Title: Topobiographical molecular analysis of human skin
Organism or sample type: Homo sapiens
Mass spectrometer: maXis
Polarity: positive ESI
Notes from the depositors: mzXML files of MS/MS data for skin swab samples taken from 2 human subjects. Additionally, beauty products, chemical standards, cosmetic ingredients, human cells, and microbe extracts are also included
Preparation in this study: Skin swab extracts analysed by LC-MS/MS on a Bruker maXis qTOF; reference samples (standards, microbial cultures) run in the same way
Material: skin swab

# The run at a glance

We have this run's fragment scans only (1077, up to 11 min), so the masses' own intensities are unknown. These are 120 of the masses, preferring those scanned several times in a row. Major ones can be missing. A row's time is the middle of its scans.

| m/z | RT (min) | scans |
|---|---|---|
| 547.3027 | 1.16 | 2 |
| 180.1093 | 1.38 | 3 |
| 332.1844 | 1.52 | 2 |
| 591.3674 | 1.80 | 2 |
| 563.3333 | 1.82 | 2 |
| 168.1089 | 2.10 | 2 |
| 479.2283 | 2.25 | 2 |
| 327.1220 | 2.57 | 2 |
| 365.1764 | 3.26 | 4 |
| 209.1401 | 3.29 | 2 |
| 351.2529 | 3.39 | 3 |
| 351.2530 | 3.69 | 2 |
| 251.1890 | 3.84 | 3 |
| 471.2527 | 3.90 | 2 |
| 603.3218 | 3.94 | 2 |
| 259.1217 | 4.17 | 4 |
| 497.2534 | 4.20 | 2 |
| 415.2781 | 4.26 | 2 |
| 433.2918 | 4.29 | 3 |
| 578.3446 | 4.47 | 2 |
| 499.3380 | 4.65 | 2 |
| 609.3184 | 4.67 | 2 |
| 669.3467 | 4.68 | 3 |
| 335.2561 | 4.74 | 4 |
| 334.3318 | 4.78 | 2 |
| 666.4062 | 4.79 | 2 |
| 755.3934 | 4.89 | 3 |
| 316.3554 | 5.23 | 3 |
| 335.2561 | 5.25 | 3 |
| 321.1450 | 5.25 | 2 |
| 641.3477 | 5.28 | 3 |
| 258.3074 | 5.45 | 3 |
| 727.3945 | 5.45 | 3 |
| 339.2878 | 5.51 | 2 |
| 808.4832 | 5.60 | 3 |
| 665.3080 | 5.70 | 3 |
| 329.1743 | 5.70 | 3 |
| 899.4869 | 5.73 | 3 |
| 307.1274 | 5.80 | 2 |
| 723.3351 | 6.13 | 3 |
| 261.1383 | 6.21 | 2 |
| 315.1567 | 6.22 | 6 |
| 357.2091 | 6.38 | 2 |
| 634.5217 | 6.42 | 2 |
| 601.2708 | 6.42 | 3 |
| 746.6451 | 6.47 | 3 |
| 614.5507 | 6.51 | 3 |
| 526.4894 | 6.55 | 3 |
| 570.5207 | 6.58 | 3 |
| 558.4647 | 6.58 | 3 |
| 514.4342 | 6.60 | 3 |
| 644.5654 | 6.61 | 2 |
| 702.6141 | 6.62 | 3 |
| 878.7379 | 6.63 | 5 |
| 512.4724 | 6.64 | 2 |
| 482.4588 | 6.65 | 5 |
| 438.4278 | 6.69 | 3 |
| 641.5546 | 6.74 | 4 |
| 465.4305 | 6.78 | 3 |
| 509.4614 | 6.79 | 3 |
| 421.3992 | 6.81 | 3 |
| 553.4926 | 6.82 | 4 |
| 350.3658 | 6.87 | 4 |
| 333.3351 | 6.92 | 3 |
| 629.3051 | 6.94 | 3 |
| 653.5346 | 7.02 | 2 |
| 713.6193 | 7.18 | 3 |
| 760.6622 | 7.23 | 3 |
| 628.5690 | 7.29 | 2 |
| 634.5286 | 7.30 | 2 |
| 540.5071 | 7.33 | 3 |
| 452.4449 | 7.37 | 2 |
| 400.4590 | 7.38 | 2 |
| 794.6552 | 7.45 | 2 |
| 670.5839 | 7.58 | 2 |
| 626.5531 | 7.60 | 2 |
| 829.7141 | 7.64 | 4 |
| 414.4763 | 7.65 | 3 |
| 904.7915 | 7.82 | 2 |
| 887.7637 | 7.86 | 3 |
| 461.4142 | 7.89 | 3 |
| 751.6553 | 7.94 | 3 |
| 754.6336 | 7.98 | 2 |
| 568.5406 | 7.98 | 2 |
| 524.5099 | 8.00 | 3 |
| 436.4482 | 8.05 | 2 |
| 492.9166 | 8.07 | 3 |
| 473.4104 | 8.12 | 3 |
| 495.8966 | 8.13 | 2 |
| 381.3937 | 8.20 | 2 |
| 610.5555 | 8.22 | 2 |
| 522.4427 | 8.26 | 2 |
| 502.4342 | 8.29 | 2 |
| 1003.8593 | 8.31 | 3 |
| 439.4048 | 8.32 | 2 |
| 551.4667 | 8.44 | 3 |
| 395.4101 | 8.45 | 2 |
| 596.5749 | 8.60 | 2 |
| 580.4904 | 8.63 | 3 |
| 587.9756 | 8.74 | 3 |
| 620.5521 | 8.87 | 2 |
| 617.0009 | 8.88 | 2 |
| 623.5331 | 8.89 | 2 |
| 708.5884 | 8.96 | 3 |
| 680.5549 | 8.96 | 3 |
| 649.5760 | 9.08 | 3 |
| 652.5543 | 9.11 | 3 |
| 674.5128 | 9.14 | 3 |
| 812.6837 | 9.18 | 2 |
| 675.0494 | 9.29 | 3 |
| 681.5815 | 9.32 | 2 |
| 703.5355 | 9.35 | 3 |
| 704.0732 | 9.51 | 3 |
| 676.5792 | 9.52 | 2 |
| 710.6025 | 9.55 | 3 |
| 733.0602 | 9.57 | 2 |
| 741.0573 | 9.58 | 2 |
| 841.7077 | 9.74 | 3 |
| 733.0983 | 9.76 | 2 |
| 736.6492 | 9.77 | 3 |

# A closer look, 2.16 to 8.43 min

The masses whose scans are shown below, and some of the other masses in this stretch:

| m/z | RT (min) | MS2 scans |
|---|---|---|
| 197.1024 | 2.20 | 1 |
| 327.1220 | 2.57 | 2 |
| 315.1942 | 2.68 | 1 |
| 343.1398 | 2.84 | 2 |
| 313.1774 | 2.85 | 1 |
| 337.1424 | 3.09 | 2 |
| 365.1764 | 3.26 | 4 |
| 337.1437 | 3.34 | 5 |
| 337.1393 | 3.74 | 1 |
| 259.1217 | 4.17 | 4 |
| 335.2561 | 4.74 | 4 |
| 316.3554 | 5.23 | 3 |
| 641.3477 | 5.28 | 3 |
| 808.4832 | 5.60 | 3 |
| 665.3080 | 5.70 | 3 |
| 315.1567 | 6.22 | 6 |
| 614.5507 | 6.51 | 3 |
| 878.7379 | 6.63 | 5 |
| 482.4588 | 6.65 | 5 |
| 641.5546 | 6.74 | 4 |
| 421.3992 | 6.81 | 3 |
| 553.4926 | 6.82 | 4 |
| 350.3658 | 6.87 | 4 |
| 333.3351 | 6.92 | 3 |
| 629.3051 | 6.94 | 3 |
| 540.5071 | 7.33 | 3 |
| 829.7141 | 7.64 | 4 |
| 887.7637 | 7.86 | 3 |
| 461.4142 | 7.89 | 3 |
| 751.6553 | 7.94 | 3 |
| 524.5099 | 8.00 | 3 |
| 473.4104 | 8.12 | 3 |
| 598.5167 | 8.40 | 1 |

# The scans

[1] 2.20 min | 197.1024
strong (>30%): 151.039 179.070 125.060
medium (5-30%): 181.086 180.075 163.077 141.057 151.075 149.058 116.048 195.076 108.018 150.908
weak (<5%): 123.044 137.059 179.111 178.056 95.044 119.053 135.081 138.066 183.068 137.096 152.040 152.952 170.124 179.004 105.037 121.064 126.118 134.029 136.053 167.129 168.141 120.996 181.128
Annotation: Ion formula probably C8H13N4O2+. The call may need more than this one scan.

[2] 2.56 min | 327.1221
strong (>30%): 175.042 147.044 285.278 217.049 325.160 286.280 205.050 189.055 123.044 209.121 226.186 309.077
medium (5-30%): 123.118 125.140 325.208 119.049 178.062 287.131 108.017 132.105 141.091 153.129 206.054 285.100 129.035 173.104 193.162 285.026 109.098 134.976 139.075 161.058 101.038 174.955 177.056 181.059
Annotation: Ion formula probably C19H19O5+. This scan alone may not settle the call.

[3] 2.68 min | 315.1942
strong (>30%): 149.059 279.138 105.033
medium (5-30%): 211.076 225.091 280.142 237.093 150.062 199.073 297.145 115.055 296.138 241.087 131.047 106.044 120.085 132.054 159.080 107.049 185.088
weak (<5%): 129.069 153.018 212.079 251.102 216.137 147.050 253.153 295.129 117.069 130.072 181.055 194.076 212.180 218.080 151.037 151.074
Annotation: Probably not a sample metabolite as such: calcium adduct ion, CaC12H32N2O3Na+. Confidence 0.53.

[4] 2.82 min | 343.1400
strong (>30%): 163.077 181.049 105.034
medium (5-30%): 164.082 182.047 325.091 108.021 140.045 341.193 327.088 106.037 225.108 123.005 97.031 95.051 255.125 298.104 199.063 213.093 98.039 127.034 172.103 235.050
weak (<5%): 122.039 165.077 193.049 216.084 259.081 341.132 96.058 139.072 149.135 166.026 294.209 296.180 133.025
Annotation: Ion formula probably C17H19N4O4+. This scan alone may not settle the call. Confidence 0.73.
Peak formulas, by exact mass: 105.034 C7H5O+; 133.025 C3H5N2O4+; 139.072 C3H11N2O4+; 140.045 C5H6N3O2+; 165.077 C7H9N4O+; 255.125 C14H15N4O+ loss of C3H4O3; 259.081 C12H11N4O3+ loss of C5H8O

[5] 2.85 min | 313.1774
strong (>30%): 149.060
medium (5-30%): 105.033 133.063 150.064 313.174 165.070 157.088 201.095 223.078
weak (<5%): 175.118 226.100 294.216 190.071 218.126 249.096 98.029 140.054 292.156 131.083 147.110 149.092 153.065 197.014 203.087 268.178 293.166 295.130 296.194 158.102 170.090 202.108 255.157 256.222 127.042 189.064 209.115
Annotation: Ion formula probably C20H25O3+. Confidence 0.57.
Peak formulas, by exact mass: 105.033 C7H5O+; 133.063 C9H9O+; 149.060 C9H9O2+; 165.070 C13H9+

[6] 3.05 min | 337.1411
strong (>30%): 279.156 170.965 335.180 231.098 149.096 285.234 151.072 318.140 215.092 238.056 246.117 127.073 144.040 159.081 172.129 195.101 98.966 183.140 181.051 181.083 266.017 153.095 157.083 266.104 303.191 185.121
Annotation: Ion formula probably C19H22NaO4+. Another ion of the same compound would help confirm this.

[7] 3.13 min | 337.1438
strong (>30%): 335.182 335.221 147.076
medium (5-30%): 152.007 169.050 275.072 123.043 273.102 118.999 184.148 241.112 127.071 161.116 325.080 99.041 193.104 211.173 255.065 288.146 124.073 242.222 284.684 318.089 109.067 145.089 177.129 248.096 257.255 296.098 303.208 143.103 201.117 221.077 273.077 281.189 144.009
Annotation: Ion formula probably C19H22NaO4+. Another ion of the same compound would help confirm this.

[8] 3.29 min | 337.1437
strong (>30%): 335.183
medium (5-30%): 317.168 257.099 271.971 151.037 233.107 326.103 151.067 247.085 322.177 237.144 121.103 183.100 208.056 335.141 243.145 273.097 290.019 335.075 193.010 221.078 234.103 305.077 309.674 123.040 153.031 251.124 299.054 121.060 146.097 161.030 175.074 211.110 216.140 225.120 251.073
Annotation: Ion formula probably C19H22NaO4+. Another ion of the same compound would help confirm this.

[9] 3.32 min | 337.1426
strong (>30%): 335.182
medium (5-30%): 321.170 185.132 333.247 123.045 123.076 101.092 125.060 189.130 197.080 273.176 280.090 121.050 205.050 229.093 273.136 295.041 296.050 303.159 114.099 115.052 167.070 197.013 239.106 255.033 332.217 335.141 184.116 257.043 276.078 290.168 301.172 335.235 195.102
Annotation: Ion formula probably C19H22NaO4+. Another ion of the same compound would help confirm this.

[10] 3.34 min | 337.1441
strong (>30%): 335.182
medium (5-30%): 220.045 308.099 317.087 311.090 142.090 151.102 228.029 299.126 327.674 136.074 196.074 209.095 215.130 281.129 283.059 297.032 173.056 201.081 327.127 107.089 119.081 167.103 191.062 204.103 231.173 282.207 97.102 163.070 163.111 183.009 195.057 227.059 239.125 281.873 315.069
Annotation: Ion formula probably C19H22NaO4+. Another ion of the same compound would help confirm this.

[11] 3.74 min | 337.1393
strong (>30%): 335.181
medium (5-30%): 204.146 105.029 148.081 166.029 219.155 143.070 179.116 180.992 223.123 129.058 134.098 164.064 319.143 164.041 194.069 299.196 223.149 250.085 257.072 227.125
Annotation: Ion formula probably C19H22NaO4+. Another ion of the same compound would help confirm this.

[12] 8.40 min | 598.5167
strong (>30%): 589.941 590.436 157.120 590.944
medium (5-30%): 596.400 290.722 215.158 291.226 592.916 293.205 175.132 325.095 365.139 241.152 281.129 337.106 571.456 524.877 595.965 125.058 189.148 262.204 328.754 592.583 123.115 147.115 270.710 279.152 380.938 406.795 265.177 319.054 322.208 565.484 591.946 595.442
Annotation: Ion formula probably C32H70NO8+. The selected precursor is its M+2 isotope peak.

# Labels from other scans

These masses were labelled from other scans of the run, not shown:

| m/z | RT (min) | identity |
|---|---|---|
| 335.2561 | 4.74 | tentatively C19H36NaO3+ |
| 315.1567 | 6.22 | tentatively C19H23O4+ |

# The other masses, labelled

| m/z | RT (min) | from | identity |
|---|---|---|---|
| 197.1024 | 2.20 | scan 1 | tentatively C8H13N4O2+ |
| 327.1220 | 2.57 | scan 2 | tentatively C19H19O5+ |
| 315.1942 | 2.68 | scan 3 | probably a calcium adduct ion |
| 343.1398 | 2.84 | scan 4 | tentatively C17H19N4O4+ |
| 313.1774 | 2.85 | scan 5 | tentatively C20H25O3+ |
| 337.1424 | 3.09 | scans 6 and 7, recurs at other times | tentatively C19H22NaO4+ (perhaps background, or a peak's tail) |
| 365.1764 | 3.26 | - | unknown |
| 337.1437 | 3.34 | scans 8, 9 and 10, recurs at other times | tentatively C19H22NaO4+ (perhaps background, or a peak's tail) |
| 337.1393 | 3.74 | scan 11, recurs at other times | tentatively C19H22NaO4+ (perhaps background, or a peak's tail) |
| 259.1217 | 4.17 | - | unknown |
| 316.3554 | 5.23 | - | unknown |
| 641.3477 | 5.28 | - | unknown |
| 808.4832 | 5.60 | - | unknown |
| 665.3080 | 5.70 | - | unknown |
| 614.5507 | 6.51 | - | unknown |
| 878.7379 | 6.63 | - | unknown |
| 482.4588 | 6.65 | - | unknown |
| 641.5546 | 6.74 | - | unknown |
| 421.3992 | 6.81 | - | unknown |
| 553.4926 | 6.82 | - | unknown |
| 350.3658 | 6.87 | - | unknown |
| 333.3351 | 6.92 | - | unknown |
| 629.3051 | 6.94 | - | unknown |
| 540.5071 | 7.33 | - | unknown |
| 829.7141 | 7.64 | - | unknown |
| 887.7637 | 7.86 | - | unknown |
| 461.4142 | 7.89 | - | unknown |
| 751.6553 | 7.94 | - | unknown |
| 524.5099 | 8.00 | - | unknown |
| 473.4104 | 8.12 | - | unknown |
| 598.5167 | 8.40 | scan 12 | perhaps an isotope peak of C32H70NO8+ |